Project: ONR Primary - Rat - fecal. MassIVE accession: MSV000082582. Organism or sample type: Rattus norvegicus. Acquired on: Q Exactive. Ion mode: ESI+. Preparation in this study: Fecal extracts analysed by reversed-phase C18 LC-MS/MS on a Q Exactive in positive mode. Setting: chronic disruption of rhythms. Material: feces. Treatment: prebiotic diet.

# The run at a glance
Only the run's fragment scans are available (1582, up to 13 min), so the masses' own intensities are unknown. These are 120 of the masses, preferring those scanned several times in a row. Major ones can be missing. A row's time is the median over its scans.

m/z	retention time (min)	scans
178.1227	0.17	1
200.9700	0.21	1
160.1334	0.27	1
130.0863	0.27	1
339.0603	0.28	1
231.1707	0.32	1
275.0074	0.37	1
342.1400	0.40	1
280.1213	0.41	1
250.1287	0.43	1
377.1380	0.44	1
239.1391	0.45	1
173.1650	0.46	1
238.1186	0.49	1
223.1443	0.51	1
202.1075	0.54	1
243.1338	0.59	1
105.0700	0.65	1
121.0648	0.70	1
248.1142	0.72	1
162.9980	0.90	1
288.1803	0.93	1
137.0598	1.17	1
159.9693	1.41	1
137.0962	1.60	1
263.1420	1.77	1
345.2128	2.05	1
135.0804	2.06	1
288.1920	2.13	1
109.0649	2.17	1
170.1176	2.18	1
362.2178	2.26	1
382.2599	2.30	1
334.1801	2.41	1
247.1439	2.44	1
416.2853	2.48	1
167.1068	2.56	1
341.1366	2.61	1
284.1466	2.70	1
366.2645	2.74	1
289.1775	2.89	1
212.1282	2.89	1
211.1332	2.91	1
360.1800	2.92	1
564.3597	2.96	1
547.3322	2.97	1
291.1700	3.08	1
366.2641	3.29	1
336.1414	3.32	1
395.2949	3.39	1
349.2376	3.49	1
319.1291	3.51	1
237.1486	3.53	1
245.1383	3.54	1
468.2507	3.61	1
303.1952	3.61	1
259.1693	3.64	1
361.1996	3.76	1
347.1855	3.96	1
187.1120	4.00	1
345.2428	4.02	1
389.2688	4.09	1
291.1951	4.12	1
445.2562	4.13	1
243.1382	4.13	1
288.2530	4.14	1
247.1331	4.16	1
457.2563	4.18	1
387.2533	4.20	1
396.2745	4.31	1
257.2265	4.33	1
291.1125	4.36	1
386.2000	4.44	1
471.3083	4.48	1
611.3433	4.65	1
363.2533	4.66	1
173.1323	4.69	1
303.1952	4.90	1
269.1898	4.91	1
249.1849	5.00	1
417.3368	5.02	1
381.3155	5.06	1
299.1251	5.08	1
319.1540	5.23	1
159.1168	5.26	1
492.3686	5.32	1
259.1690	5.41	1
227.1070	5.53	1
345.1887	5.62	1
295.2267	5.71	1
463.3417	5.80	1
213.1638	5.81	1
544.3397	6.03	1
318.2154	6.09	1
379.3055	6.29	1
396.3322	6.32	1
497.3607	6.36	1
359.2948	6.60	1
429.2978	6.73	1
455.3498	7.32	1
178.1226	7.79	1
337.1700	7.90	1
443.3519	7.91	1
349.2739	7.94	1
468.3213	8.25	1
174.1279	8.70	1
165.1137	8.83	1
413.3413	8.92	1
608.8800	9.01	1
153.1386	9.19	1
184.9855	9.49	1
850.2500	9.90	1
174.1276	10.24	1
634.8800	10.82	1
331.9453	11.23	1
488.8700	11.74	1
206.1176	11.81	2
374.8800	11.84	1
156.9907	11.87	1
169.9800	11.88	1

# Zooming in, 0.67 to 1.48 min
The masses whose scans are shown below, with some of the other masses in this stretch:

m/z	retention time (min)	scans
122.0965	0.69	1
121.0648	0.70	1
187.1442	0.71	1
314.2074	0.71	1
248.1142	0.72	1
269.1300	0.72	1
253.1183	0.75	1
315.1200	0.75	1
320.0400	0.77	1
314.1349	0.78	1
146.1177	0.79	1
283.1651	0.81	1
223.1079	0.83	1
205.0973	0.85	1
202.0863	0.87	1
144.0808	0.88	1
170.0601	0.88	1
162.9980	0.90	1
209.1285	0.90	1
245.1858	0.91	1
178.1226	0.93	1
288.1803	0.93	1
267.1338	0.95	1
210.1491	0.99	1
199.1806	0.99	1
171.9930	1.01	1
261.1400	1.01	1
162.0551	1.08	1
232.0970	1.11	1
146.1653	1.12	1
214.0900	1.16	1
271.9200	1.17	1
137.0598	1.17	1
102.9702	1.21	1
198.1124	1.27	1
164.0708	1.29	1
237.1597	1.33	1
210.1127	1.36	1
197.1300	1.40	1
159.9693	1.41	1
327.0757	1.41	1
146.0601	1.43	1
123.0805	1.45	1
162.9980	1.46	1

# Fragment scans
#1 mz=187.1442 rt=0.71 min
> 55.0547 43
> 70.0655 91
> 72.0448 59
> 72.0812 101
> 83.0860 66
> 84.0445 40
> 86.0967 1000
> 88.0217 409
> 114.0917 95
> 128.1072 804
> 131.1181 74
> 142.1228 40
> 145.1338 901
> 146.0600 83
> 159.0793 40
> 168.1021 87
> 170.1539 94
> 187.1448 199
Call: [M+H]+ of C9H18N2O2. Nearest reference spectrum N-(5-acetamidopentyl)acetamide, CC(=O)NCCCCCNC(C)=O; the fit is partial, so an isomer is as likely.
Fragment ions:
- 72.0448 = C3H6NO+
- 72.0812 = C4H10N+
- 86.0967 = C5H12N+
- 114.0917 = C6H12NO+ loss of C3H7NO
- 128.1072 = C7H14NO+ loss of C2H5NO
- 131.1181 = C6H15N2O+ loss of C3H4O
- 145.1338 = C7H17N2O+ loss of C2H2O
- 187.1448 = C9H19N2O2+ precursor

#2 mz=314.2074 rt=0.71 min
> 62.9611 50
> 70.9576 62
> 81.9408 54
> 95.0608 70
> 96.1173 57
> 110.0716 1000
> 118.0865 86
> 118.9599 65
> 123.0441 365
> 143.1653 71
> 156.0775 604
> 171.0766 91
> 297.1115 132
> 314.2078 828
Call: Tentative composition C15H28N3O4+. (p = 0.83).
Fragment ions:
- 95.0608 = C5H7N2+
- 110.0716 = C5H8N3+
- 118.0865 = C5H12NO2+
- 123.0441 = C7H7O2+
- 156.0775 = C6H10N3O2+
- 171.0766 = C7H11N2O3+
- 314.2078 = C15H28N3O4+ precursor

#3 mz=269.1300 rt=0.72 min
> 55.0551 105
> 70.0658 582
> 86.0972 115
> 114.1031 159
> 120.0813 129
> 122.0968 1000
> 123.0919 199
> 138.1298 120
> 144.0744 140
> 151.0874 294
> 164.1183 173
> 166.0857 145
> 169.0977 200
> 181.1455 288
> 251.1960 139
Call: By mass alone: 151.0874 C8H11N2O+, 123.0919 C7H11N2+, 122.0968 C8H12N+, 120.0813 C8H10N+, 114.1031 C5H12N3+, 86.0972 C5H12N+, 70.0658 C4H8N+. No confident formula. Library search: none.

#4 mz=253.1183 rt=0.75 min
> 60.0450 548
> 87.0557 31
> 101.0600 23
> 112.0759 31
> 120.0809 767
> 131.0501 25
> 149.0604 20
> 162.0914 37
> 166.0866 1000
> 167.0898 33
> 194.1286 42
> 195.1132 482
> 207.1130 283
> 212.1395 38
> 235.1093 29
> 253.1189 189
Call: Formula C12H16N2O4, ion [M+H]+. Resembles Ser-phe (NC(CO)C(=O)NC(Cc1ccccc1)C(=O)O) but not peak for peak; possibly an isomer.
Fragment ions:
- 60.0450 = C2H6NO+
- 87.0557 = C3H7N2O+
- 120.0809 = C8H10N+
- 131.0501 = C9H7O+
- 149.0604 = C9H9O2+
- 162.0914 = C10H12NO+ loss of C2H5NO3
- 166.0866 = C9H12NO2+ loss of C3H5NO2
- 195.1132 = C10H15N2O2+ loss of C2H2O2
- 207.1130 = C11H15N2O2+ loss of CH2O2
- 253.1189 = C12H17N2O4+ precursor

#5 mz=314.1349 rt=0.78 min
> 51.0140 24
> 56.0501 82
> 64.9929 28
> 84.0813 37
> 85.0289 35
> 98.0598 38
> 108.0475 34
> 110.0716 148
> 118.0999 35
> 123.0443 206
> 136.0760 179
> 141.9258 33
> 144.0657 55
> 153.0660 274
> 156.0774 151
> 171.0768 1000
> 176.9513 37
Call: Tentative composition C13H20N3O6+. Another ion of the same compound would help confirm this. (p = 0.59).
Fragment ions:
- 56.0501 = C3H6N+
- 110.0716 = C5H8N3+
- 123.0443 = C7H7O2+
- 136.0760 = C8H10NO+
- 144.0657 = C6H10NO3+
- 153.0660 = C7H9N2O2+
- 156.0774 = C6H10N3O2+
- 171.0768 = C7H11N2O3+

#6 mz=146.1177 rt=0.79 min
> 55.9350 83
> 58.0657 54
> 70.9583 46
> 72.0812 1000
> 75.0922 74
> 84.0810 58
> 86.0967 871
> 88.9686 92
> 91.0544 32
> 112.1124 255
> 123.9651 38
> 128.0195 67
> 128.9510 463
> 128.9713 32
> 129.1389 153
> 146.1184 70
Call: The ion is C7H16NO2+. (p = 1.00).
Fragment ions:
- 58.0657 = C3H8N+ loss of C4H8O2
- 72.0812 = C4H10N+ loss of C3H6O2
- 84.0810 = C5H10N+ loss of C2H6O2
- 86.0967 = C5H12N+ loss of C2H4O2
- 146.1184 = C7H16NO2+ precursor

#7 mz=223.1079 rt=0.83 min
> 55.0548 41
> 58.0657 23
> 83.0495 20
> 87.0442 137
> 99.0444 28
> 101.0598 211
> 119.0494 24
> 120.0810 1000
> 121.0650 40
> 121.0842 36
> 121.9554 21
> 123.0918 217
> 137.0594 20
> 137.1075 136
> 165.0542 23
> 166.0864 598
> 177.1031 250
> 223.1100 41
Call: Formula C11H14N2O3, ion [M+H]+. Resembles Glycyl-L-phenylalanine (NCC(=O)NC(Cc1ccccc1)C(=O)O) but not peak for peak; possibly an isomer.
Fragment ions:
- 58.0657 = C3H8N+
- 119.0494 = C8H7O+
- 120.0810 = C8H10N+
- 165.0542 = C9H9O3+ loss of C2H6N2
- 166.0864 = C9H12NO2+ loss of C2H3NO
- 177.1031 = C10H13N2O+ loss of CH2O2
- 223.1100 = C11H15N2O3+ precursor

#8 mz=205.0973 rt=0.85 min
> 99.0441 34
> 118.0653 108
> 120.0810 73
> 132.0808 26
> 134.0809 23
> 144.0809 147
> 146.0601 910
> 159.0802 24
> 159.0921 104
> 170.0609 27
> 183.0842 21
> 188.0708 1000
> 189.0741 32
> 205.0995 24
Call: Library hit: Tryptophan; C11H12N2O2; [M+H]+; C(N)(Cc1c[nH]c2ccccc12)C(=O)O. Alternative with the same formula: O=C(O)CNCc1c[nH]c2ccccc12.
Fragment ions:
- 118.0653 = C8H8N+ loss of C3H5NO2
- 132.0808 = C9H10N+ loss of C2H3NO2
- 144.0809 = C10H10N+ loss of CH3NO2
- 146.0601 = C9H8NO+ loss of C2H5NO
- 159.0921 = C10H11N2+ loss of CH2O2
- 170.0609 = C11H8NO+ loss of H2O + NH3
- 188.0708 = C11H10NO2+ loss of NH3
- 205.0995 = C11H13N2O2+ precursor

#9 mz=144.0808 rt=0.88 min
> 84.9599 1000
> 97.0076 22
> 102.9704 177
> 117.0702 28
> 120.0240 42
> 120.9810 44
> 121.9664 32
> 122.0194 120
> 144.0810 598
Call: Tentative composition C10H10N+. May be an in-source fragment. Some main peaks are unassigned, so the spectrum may be mixed.

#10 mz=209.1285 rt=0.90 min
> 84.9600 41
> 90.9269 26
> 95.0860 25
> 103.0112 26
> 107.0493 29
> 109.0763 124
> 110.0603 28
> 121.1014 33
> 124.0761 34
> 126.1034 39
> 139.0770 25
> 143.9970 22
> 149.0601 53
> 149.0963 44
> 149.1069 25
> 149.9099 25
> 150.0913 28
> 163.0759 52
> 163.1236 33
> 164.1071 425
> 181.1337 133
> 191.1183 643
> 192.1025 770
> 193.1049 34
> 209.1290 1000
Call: The ion is C11H17N2O2+. (p = 1.00).
Fragment ions:
- 109.0763 = C6H9N2+
- 121.1014 = C9H13+ loss of C2H4N2O2
- 124.0761 = C7H10NO+ loss of C4H7NO
- 149.0601 = C9H9O2+ loss of C2H8N2
- 149.0963 = C10H13O+ loss of CH4N2O
- 163.0759 = C10H11O2+ loss of CH6N2
- 163.1236 = C10H15N2+ loss of CH2O2
- 164.1071 = C10H14NO+ loss of CH3NO
- 181.1337 = C10H17N2O+ loss of CO
- 191.1183 = C11H15N2O+ loss of H2O
- 192.1025 = C11H14NO2+ loss of NH3
- 209.1290 = C11H17N2O2+ precursor

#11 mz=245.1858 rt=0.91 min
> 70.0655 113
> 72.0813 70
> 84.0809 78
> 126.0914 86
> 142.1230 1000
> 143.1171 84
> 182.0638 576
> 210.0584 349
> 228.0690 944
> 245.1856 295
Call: Tentative composition C12H25N2O3+. Another ion of the same compound would help confirm this. Some main peaks are unassigned, so the spectrum may be mixed.

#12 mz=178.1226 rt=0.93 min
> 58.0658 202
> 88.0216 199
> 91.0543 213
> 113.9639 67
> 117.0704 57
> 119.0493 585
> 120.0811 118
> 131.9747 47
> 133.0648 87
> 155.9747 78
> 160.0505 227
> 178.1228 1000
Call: The ion is C11H16NO+. (p = 1.00).
Ranked candidates for C11H16NO [M]+:
- (2-formylphenyl)methyl-trimethylazanium, C[N+](C)(C)Cc1ccccc1C=O: 0.38
- trimethyl(phenacyl)azanium, C[N+](C)(C)CC(=O)c1ccccc1: 0.17
- (3-formylphenyl)methyl-trimethylazanium, C[N+](C)(C)Cc1cccc(C=O)c1: 0.05
- (4-formylphenyl)methyl-trimethylazanium, C[N+](C)(C)Cc1ccc(C=O)cc1: 0.05
- trimethyl-(4-methylbenzoyl)azanium, Cc1ccc(C(=O)[N+](C)(C)C)cc1: 0.04
- something else: 0.31
Fragment ions:
- 58.0658 = C3H8N+
- 91.0543 = C7H7+ loss of C4H9NO
- 117.0704 = C9H9+ loss of C2H7NO
- 119.0493 = C8H7O+ loss of C3H9N
- 120.0811 = C8H10N+ loss of C3H6O
- 133.0648 = C9H9O+ loss of C2H7N
- 178.1228 = C11H16NO+ precursor

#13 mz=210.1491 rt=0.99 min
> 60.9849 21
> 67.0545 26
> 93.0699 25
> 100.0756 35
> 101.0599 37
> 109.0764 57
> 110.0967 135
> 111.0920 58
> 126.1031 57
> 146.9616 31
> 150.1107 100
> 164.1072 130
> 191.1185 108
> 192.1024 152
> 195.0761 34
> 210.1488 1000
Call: Tentative composition C12H20NO2+.

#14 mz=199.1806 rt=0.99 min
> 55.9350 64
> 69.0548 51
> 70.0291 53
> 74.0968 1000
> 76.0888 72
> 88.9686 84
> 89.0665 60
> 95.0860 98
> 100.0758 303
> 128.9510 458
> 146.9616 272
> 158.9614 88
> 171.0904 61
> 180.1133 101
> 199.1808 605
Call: C11H23N2O+; most likely C11H22N2O as [M+H]+. No structure assigned. (p = 0.95).
Ranked candidates for C11H22N2O [M+H]+:
- 3-cyclohexyl-1,1-diethylurea, CCN(CC)C(=O)NC1CCCCC1: 0.18
- something else: 0.82
Fragment ions:
- 70.0291 = C3H4NO+
- 74.0968 = C4H12N+
- 95.0860 = C7H11+
- 100.0758 = C5H10NO+ loss of C6H13N
- 199.1808 = C11H23N2O+ precursor

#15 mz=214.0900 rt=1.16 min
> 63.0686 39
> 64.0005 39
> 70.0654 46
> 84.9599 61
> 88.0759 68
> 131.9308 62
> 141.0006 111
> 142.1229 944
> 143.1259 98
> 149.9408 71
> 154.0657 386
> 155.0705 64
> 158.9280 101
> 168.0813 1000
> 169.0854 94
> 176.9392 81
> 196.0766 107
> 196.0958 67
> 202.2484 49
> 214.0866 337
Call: Tentative composition C10H16NO2S+. A better scan would help confirm this.

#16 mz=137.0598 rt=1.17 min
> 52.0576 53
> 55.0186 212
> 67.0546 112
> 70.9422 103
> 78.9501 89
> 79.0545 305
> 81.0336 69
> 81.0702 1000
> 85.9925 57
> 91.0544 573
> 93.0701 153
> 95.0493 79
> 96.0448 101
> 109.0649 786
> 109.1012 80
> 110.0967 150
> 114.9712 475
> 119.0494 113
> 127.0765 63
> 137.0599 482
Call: The ion is C8H9O2+. (p = 1.00).
Ranked candidates for C8H8O2 [M+H]+:
- Phenylacetic acid, O=C(O)Cc1ccccc1: 0.13
- 5-[(E)-but-2-enylidene]furan-2-one, CC=CC=C1C=CC(=O)O1: 0.03
- something else: 0.84
Fragment ions:
- 55.0186 = C3H3O+ loss of C5H6O
- 67.0546 = C5H7+ loss of C3H2O2
- 79.0545 = C6H7+ loss of C2H2O2
- 81.0336 = C5H5O+ loss of C3H4O
- 81.0702 = C6H9+ loss of C2O2
- 91.0544 = C7H7+ loss of CH2O2
- 93.0701 = C7H9+ loss of CO2
- 95.0493 = C6H7O+ loss of C2H2O
- 109.0649 = C7H9O+ loss of CO
- 119.0494 = C8H7O+ loss of H2O
- 137.0599 = C8H9O2+ precursor

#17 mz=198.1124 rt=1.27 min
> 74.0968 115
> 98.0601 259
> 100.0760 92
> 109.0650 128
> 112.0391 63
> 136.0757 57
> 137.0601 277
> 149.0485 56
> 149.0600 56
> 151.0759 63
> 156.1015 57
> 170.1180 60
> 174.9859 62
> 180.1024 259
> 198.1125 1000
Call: C10H16NO3+; most likely C10H15NO3 as [M+H]+. No structure assigned. (p = 0.77).
Fragment ions:
- 74.0968 = C4H12N+
- 98.0601 = C5H8NO+
- 100.0760 = C5H10NO+ loss of C5H6O2
- 109.0650 = C7H9O+ loss of C3H7NO2
- 112.0391 = C5H6NO2+ loss of C5H10O
- 136.0757 = C8H10NO+ loss of C2H6O2
- 137.0601 = C8H9O2+ loss of C2H7NO
- 149.0600 = C9H9O2+
- 151.0759 = C9H11O2+ loss of CH5NO
- 156.1015 = C8H14NO2+ loss of C2H2O
- 170.1180 = C9H16NO2+ loss of CO
- 180.1024 = C10H14NO2+ loss of H2O
- 198.1125 = C10H16NO3+ precursor

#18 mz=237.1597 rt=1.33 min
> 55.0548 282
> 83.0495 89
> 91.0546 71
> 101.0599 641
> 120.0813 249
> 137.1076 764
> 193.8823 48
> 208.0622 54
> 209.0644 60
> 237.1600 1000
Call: The ion is C13H21N2O2+. (p = 0.98).
Fragment ions:
- 55.0548 = C4H7+
- 83.0495 = C5H7O+
- 91.0546 = C7H7+
- 101.0599 = C5H9O2+
- 120.0813 = C8H10N+
- 137.1076 = C8H13N2+
- 237.1600 = C13H21N2O2+ precursor

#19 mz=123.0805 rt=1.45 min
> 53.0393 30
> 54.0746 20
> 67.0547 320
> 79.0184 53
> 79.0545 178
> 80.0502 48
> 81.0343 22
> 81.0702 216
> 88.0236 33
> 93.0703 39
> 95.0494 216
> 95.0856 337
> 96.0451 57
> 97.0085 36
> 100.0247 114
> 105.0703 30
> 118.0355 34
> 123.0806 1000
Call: The ion is C8H11O+. (p = 1.00).
Fragment ions:
- 53.0393 = C4H5+ loss of C4H6O
- 67.0547 = C5H7+ loss of C3H4O
- 79.0184 = C5H3O+ loss of C3H8
- 79.0545 = C6H7+ loss of C2H4O
- 81.0343 = C5H5O+ loss of C3H6
- 81.0702 = C6H9+ loss of C2H2O
- 93.0703 = C7H9+ loss of CH2O
- 95.0494 = C6H7O+ loss of C2H4
- 95.0856 = C7H11+ loss of CO
- 105.0703 = C8H9+ loss of H2O
- 123.0806 = C8H11O+ precursor

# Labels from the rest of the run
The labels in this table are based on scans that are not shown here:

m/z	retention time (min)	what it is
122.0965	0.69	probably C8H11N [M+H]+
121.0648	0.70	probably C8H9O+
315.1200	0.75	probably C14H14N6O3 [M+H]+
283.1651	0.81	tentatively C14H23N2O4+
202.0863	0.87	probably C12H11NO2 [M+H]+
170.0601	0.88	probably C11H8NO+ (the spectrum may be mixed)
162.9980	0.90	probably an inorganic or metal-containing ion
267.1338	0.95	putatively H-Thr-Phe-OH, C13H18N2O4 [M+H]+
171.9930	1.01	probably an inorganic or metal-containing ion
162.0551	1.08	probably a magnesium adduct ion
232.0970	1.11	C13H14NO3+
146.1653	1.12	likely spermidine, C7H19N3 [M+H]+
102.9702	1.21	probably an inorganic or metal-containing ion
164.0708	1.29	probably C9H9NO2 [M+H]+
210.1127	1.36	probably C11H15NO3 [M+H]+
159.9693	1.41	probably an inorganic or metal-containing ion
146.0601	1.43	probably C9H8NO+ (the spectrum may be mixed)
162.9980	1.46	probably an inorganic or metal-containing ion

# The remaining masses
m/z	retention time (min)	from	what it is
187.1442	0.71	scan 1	tentatively N-(5-acetamidopentyl)acetamide or an isomer, C9H18N2O2 [M+H]+
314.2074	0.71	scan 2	tentatively C15H28N3O4+
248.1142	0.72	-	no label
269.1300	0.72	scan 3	no label
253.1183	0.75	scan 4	tentatively Ser-phe or an isomer, C12H16N2O4 [M+H]+
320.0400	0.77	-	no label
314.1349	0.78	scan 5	tentatively C13H20N3O6+
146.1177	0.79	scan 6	C7H16NO2+
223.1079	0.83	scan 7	tentatively Glycyl-L-phenylalanine or an isomer, C11H14N2O3 [M+H]+
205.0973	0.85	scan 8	putatively Tryptophan or an isomer, C11H12N2O2 [M+H]+
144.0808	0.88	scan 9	tentatively C10H10N+ (the spectrum may be mixed)
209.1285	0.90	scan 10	C11H17N2O2+
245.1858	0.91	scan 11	tentatively C12H25N2O3+ (the spectrum may be mixed)
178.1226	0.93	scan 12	C11H16NO+
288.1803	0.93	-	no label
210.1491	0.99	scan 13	tentatively C12H20NO2+
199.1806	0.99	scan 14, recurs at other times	probably C11H22N2O [M+H]+ (perhaps background, or a peak's tail)
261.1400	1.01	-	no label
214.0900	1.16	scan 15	tentatively C10H16NO2S+
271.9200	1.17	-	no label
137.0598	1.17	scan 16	C8H9O2+
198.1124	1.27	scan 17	probably C10H15NO3 [M+H]+
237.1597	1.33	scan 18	C13H21N2O2+
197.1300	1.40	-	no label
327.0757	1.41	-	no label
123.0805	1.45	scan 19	C8H11O+